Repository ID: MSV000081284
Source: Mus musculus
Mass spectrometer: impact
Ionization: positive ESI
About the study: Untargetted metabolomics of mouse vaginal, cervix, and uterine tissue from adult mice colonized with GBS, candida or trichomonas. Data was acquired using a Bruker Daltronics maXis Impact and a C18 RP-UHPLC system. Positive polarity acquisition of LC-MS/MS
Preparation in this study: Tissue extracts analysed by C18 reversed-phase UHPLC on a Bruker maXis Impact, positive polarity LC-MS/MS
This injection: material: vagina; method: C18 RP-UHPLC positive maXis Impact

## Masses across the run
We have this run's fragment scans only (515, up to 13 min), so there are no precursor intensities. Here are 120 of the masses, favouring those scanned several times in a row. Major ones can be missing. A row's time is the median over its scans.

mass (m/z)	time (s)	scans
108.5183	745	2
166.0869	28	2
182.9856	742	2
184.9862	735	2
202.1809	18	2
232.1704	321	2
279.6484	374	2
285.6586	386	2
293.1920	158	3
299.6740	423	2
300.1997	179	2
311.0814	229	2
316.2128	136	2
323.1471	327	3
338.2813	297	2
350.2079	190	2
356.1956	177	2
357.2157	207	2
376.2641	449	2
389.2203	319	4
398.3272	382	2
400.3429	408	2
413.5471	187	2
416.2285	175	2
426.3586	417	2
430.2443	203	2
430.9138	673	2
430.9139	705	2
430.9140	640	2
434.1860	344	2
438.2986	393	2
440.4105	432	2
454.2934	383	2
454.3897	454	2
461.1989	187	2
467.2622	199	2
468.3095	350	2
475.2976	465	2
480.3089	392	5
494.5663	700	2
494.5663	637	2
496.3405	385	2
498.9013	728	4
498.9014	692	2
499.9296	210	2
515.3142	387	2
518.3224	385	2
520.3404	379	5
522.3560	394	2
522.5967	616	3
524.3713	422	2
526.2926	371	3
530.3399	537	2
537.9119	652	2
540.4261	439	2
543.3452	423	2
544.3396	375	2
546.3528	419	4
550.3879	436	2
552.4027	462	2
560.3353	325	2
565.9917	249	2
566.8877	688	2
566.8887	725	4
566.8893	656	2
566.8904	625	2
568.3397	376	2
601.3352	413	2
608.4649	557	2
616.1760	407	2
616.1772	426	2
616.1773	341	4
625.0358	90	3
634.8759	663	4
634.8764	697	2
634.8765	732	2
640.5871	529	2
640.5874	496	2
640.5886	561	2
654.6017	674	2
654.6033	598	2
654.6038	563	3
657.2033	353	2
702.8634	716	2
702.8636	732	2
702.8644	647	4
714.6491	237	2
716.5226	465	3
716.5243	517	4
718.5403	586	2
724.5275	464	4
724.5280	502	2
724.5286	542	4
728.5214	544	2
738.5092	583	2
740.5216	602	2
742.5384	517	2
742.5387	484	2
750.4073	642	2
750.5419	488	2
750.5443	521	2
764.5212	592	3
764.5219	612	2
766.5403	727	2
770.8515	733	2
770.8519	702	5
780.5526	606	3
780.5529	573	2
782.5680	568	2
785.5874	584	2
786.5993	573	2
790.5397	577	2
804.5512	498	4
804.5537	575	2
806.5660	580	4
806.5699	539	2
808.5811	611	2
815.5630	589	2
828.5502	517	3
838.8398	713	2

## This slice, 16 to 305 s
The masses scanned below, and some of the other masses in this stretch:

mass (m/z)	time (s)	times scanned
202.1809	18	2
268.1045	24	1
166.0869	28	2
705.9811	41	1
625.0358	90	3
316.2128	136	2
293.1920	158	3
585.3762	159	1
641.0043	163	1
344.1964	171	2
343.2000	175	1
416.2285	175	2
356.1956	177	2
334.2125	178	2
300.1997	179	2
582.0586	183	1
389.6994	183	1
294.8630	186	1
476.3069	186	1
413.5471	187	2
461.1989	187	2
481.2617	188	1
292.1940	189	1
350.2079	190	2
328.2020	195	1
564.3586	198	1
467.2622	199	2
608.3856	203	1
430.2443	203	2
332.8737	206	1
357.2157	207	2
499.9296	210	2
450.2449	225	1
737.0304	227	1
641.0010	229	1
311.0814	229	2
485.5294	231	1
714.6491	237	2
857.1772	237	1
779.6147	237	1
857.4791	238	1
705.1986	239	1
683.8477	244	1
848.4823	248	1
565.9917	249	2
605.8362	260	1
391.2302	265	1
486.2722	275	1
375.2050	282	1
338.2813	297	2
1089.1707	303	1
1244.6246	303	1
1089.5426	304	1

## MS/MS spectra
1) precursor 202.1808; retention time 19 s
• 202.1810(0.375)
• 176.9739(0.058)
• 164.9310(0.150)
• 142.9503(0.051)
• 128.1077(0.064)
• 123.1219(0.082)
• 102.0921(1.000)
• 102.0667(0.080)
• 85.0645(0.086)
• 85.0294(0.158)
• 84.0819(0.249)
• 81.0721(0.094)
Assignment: [M+H]+ of C11H23NO2, probably 4-Hydroxy-1-(2-hydroxyethyl)-2,2,6,6-tetramethylpiperidine, CC1(C)CC(O)CC(C)(C)N1CCO. Likely class: Piperidines.
Assigned peaks:
  202.1810 precursor
  128.1077 C7H14NO+ loss of C4H10O
  102.0921 C5H12NO+
  85.0645 C5H9O+
  85.0294 C4H5O2+
  84.0819 C5H10N+ tetrahydropyridinium (piperidine type)
Ranked candidates for C11H23NO2 [M+H]+:
  78% 4-Hydroxy-1-(2-hydroxyethyl)-2,2,6,6-tetramethylpiperidine, CC1(C)CC(O)CC(C)(C)N1CCO
  3% 1-hydroxy-2,2,6-trimethyl-6-propylpiperidin-4-ol, CCCC1(C)CC(O)CC(C)(C)N1O
  19% other

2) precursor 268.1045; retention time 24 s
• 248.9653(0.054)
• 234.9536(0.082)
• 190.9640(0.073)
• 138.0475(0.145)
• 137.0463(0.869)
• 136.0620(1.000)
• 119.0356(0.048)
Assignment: [M+H]+ of C10H13N5O4; best candidate, uncertain: Adenosine, Nc1ncnc2c1ncn2C1OC(CO)C(O)C1O.
Assigned peaks:
  137.0463 C5H5N4O+
  136.0620 C5H6N5+
  119.0356 C5H3N4+
Ranked candidates for C10H13N5O4 [M+H]+:
  60% Adenosine, Nc1ncnc2c1ncn2C1OC(CO)C(O)C1O
  3% NC1(n2cnc3c(=O)[nH]cnc32)OC(CO)CC1O
  3% Nc1nncc2c1ncn2C1OC(CO)C(O)C1O
  3% 2-(6-aminopurin-9-yl)-5-methoxyoxolane-3,4-diol, COC1OC(n2cnc3c(N)ncnc32)C(O)C1O
  31% other

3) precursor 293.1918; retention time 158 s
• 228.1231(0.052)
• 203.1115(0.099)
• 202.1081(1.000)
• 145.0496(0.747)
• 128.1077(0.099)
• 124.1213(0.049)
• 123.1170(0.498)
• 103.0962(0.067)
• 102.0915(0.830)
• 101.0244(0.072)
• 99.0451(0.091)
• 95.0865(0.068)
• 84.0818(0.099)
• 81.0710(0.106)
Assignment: By mass alone: 128.1077 C7H14NO+, 123.1170 C9H15+, 95.0865 C7H11+, 84.0818 C5H10N+, 81.0710 C6H9+.

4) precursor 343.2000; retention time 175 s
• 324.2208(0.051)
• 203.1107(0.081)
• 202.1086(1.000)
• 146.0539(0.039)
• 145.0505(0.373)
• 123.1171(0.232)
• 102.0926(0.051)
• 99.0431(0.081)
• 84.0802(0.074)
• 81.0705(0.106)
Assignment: By mass alone: 123.1171 C9H15+, 81.0705 C6H9+.

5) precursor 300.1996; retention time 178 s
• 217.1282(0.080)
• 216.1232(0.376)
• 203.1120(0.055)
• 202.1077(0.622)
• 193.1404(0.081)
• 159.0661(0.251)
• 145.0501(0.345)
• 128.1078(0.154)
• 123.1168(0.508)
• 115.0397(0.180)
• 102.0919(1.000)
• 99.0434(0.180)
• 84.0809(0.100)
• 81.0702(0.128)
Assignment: Reads as magnesium adduct ion (MgC12H31NO4Na+).

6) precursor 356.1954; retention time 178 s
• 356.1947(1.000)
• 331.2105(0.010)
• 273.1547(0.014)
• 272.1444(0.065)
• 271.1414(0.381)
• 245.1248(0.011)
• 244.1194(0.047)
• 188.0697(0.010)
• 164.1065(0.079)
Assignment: Ion C18H27N3NaO3+, likely [M+Na]+ of C18H27N3O3; structure open. This ion alone may not settle the call.
Assigned peaks:
  356.1947 precursor
  271.1414 C14H20N2NaO2+ loss of C4H7NO
  244.1194 C12H17N2NaO2+•

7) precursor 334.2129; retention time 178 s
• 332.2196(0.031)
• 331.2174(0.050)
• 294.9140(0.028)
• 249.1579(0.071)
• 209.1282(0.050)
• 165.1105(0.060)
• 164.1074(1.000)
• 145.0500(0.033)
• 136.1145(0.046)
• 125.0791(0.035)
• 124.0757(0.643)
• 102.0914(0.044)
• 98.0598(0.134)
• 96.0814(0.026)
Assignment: Elutes with scan 6, and the two masses fit one molecule, C18H27N3O3, as [M+Na]+ there and [M+H]+ here. That would make the ion C18H28N3O3+.
Assigned peaks:
  209.1282 C11H17N2O2+
  164.1074 C10H14NO+
  124.0757 C7H10NO+
  102.0914 C5H12NO+
  98.0598 C5H8NO+
Ranked candidates for C18H27N3O3 [M+H]+:
  7% O=C1CCCN1C=CCC(CCN1CCCC1=O)N1CCCC1=O (in silico)
  3% O=C1CCCN1C1CC(N2CCCC2=O)CC(N2CCCC2=O)C1 (in silico)
  90% other

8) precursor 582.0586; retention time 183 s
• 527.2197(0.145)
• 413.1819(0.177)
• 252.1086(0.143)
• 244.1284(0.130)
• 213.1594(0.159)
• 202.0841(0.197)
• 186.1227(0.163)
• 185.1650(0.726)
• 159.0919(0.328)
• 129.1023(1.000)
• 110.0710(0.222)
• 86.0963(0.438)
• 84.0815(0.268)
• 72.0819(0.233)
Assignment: By mass alone: 159.0919 C10H11N2+, 110.0710 C5H8N3+, 86.0963 C5H12N+, 84.0815 C5H10N+. Commonly read as 159.0919 (tryptophan immonium), 110.0710 (histidine immonium), 86.0963 (leucine or isoleucine immonium), though other structures fit.

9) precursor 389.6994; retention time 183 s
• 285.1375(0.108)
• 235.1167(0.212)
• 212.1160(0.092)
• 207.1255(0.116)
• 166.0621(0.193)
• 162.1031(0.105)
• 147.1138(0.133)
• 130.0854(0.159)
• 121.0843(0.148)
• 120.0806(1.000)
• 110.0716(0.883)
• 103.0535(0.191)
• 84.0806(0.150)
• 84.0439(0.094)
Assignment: By mass alone: 162.1031 C9H12N3+, 120.0806 C8H10N+, 110.0716 C5H8N3+, 84.0806 C5H10N+. Commonly read as 120.0806 (phenylalanine immonium), 110.0716 (histidine immonium), though other structures fit.

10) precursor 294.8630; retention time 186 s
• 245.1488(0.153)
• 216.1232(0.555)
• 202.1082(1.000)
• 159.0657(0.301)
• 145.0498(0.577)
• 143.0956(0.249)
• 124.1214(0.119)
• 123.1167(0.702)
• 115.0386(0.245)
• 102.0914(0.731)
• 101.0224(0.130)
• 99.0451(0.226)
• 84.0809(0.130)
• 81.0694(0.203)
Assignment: By mass alone: 84.0809 C5H10N+, 81.0694 C6H9+.

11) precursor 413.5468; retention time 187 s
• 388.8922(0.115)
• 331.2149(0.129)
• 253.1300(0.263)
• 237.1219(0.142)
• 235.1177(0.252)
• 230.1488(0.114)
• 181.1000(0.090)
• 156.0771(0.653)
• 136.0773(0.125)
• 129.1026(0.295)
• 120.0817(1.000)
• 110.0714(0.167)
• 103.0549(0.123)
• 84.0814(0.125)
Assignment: Likely inorganic or metal-containing ion. This scan alone may not settle the call.

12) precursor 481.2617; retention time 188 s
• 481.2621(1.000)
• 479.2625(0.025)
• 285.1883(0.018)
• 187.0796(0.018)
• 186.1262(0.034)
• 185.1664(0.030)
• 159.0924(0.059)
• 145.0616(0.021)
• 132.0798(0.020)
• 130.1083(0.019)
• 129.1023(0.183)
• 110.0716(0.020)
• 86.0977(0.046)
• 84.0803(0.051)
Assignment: By mass alone: 159.0924 C10H11N2+, 145.0616 C5H9N2O3+, 110.0716 C5H8N3+, 84.0803 C5H10N+. Commonly read as 159.0924 (tryptophan immonium), 84.0803 (lysine or pipecolate immonium), though other structures fit.

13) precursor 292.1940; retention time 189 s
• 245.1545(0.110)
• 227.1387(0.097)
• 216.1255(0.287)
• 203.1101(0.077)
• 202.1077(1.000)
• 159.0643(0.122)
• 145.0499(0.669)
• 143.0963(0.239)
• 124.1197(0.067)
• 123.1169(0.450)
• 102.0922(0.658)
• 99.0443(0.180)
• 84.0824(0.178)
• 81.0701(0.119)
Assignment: By mass alone: 102.0922 C5H12NO+, 81.0701 C6H9+.

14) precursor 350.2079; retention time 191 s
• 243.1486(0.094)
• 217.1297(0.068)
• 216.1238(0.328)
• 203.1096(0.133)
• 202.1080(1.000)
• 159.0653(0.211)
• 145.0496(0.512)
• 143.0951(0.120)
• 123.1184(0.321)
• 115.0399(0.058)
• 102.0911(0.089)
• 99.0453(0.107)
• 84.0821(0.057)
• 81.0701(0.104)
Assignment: Ion C18H28N3O4+, likely [M+H]+ of C18H27N3O4; structure open. This scan alone may not settle the call.
Assigned peaks:
  216.1238 C10H18NO4+
  202.1080 C9H16NO4+
  159.0653 C7H11O4+
  145.0496 C6H9O4+
  115.0399 C5H7O3+
  102.0911 C5H12NO+
  99.0453 C5H7O2+
  84.0821 C5H10N+
  81.0701 C6H9+
Ranked candidates for C18H27N3O4 [M+H]+:
  6% Leu-Ala-Phe, CC(C)CC(N)C(=O)NC(C)C(=O)NC(Cc1ccccc1)C(=O)O
  6% Phe-Ala-Ile, CCC(C)C(NC(=O)C(C)NC(=O)C(N)Cc1ccccc1)C(=O)O
  4% Phe-Ile-Ala, CCC(C)C(NC(=O)C(N)Cc1ccccc1)C(=O)NC(C)C(=O)O
  4% Ala-Phe-Leu, CC(C)CC(NC(=O)C(Cc1ccccc1)NC(=O)C(C)N)C(=O)O
  4% Phe-Leu-Ala, CC(C)CC(NC(=O)C(N)Cc1ccccc1)C(=O)NC(C)C(=O)O
  76% other

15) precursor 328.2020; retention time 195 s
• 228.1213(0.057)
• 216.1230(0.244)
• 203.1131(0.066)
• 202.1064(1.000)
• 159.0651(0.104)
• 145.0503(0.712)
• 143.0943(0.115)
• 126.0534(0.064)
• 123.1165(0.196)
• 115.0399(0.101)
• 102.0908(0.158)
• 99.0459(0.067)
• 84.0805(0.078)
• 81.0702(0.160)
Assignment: By mass alone: 123.1165 C9H15+, 115.0399 C5H7O3+, 84.0805 C5H10N+, 81.0702 C6H9+.

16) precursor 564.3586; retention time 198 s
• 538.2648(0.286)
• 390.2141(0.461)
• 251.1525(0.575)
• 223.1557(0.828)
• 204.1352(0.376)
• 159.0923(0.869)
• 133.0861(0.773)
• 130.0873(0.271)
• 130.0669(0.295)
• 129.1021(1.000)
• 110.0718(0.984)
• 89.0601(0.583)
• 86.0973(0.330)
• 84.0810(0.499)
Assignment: Composition C24H54NO13+; not identified further. This scan alone may not settle the call.

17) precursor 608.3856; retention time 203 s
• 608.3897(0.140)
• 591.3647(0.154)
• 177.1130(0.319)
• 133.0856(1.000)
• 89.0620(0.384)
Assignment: [M+NH4]+ of C26H54O14, probably HO-PEG13-OH, OCCOCCOCCOCCOCCOCCOCCOCCOCCOCCOCCOCCOCCO. This scan alone may not settle the call.
Assigned peaks:
  608.3897 precursor
  177.1130 C8H17O4+ from *CCOCCOCCOCCO
  133.0856 C6H13O3+ from *CCOCCOCCO
Ranked candidates for C26H54O14 [M+NH4]+:
  83% HO-PEG13-OH, OCCOCCOCCOCCOCCOCCOCCOCCOCCOCCOCCOCCOCCO
  17% other

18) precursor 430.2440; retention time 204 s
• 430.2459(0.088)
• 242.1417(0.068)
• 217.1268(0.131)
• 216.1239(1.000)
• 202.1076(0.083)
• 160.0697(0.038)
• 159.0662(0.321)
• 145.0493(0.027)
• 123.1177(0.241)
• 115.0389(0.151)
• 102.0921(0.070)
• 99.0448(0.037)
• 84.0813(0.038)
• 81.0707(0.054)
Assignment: [M+H]+ of C21H35NO8, probably COC(=O)CCC(=O)OCCN1C(C)(C)CC(OC(=O)CCC(=O)OC)CC1(C)C.
Assigned peaks:
  430.2459 precursor
  216.1239 C10H18NO4+
  202.1076 C9H16NO4+
  159.0662 C7H11O4+ from *CCOC(=O)CCC(=O)OC
  123.1177 C9H15+
  115.0389 C5H7O3+ from *C(=O)CCC(=O)OC
  102.0921 C5H12NO+
  81.0707 C6H9+
Ranked candidates for C21H35NO8 [M+H]+:
  78% COC(=O)CCC(=O)OCCN1C(C)(C)CC(OC(=O)CCC(=O)OC)CC1(C)C
  22% other

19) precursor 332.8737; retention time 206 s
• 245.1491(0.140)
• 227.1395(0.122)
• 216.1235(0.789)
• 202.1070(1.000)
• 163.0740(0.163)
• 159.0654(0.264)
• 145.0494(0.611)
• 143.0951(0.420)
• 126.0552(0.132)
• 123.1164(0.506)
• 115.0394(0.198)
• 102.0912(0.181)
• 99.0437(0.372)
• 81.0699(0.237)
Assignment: By mass alone: 115.0394 C5H7O3+, 81.0699 C6H9+.

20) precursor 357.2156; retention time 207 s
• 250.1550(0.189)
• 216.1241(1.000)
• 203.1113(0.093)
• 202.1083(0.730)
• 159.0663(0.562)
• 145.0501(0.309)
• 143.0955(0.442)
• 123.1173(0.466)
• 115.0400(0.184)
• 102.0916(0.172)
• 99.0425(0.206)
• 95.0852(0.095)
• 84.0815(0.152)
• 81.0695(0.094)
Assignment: Reads as magnesium adduct ion (MgC17H34N2O2Cl+).

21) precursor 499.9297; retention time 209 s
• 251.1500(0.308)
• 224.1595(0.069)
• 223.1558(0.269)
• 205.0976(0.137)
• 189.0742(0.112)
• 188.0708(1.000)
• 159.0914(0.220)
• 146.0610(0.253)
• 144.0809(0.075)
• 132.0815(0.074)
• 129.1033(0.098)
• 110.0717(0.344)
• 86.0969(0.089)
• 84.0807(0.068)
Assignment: By mass alone: 144.0809 C10H10N+, 132.0815 C9H10N+, 129.1033 C6H13N2O+, 110.0717 C5H8N3+, 86.0969 C5H12N+, 84.0807 C5H10N+. Commonly read as 110.0717 (histidine immonium), though other structures fit.

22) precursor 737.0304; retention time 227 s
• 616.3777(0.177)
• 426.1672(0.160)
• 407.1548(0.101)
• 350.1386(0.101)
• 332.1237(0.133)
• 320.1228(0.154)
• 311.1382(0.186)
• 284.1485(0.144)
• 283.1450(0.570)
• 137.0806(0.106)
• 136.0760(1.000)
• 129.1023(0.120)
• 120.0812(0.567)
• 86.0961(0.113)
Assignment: By mass alone: 120.0812 C8H10N+, 86.0961 C5H12N+. Commonly read as 120.0812 (phenylalanine immonium), though other structures fit.

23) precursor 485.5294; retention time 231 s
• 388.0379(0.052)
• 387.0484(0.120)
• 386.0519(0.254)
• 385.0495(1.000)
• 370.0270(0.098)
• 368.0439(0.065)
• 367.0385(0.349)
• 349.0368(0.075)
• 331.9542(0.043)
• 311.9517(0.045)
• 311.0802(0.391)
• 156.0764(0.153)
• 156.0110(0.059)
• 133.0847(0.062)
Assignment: Likely inorganic or metal-containing ion. This scan alone may not settle the call.

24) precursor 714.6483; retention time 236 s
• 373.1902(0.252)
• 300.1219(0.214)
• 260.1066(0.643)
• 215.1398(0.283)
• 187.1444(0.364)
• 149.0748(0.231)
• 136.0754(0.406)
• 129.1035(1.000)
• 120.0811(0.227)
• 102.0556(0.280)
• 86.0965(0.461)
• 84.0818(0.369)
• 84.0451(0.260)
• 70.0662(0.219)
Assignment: By mass alone: 129.1035 C6H13N2O+, 120.0811 C8H10N+, 102.0556 C4H8NO2+, 86.0965 C5H12N+, 84.0818 C5H10N+, 84.0451 C4H6NO+. Commonly read as 120.0811 (phenylalanine immonium), 86.0965 (leucine or isoleucine immonium), 84.0818 (lysine or pipecolate immonium), though other structures fit.

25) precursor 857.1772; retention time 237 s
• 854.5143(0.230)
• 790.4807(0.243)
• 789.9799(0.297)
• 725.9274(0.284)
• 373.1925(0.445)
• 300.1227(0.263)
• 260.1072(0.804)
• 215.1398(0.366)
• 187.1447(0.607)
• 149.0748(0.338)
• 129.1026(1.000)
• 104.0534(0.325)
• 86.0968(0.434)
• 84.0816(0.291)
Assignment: By mass alone: 129.1026 C6H13N2O+, 86.0968 C5H12N+, 84.0816 C5H10N+. Commonly read as 86.0968 (leucine or isoleucine immonium), 84.0816 (lysine or pipecolate immonium), though other structures fit.

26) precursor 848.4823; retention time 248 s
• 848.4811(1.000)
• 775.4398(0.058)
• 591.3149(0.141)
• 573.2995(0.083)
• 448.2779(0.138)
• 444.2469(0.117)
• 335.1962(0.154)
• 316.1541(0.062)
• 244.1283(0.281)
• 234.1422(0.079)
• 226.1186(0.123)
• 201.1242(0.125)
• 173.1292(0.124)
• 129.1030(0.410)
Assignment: By mass alone: 173.1292 C8H17N2O2+, 129.1030 C6H13N2O+.

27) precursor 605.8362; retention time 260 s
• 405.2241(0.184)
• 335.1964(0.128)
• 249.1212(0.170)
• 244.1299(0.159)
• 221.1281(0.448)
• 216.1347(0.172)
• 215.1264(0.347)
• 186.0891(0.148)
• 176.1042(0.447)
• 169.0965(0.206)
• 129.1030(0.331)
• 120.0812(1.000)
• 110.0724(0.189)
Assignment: By mass alone: 129.1030 C6H13N2O+, 120.0812 C8H10N+. Commonly read as 120.0812 (phenylalanine immonium), though other structures fit.

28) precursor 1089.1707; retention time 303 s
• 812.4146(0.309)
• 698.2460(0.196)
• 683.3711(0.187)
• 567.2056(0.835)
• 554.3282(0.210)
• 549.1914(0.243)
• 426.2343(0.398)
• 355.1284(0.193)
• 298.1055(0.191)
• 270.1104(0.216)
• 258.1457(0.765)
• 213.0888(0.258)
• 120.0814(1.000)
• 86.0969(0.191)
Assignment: By mass alone: 120.0814 C8H10N+, 86.0969 C5H12N+. Commonly read as 120.0814 (phenylalanine immonium), 86.0969 (leucine or isoleucine immonium), though other structures fit.

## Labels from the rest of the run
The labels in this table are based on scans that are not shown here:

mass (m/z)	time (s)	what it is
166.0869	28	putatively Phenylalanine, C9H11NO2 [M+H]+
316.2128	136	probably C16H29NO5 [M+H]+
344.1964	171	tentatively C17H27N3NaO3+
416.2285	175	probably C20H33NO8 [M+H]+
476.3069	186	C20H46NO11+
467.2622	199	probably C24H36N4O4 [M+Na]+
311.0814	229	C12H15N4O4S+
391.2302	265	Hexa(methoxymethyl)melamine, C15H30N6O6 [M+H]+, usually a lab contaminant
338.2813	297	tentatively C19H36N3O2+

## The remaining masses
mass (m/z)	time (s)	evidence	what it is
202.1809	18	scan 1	likely 4-Hydroxy-1-(2-hydroxyethyl)-2,2,6,6-tetramethylpiperidine, C11H23NO2 [M+H]+, usually a lab contaminant
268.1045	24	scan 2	tentatively Adenosine, C10H13N5O4 [M+H]+
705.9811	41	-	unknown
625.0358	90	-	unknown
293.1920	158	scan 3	unknown
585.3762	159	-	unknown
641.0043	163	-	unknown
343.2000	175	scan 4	unknown
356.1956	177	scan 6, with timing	probably [M+Na]+ of the molecule that gives 334.2125 (C18H27N3O3)
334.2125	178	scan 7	probably C18H27N3O3 [M+H]+
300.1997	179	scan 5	probably a magnesium adduct ion
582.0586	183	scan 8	unknown
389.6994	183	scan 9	unknown
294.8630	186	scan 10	unknown
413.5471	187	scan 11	probably an inorganic or metal-containing ion
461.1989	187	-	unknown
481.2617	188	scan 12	unknown
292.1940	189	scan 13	unknown
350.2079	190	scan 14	probably C18H27N3O4 [M+H]+
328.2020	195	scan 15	unknown
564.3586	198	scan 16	probably C24H54NO13+
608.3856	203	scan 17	likely HO-PEG13-OH, C26H54O14 [M+NH4]+, usually a lab contaminant
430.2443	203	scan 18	likely COC(=O)CCC(=O)OCCN1C(C)(C)CC(OC(=O)CCC(=O)OC)CC1(C)C, C21H35NO8 [M+H]+, usually a lab contaminant
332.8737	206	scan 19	unknown
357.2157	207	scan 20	probably a magnesium adduct ion
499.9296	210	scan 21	unknown
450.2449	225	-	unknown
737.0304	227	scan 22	unknown
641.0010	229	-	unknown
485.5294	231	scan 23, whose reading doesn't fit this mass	unknown
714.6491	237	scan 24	unknown
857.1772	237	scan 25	unknown
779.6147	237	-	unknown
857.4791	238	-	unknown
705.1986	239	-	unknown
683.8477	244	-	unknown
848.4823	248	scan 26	unknown
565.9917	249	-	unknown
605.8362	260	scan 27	unknown
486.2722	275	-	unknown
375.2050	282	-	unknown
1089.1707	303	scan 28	unknown
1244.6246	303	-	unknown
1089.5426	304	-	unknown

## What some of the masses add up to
- At 178 s, 2 masses probably come from one molecule, C18H27N3O3: 334.2125 [M+H]+ and 356.1956 [M+Na]+.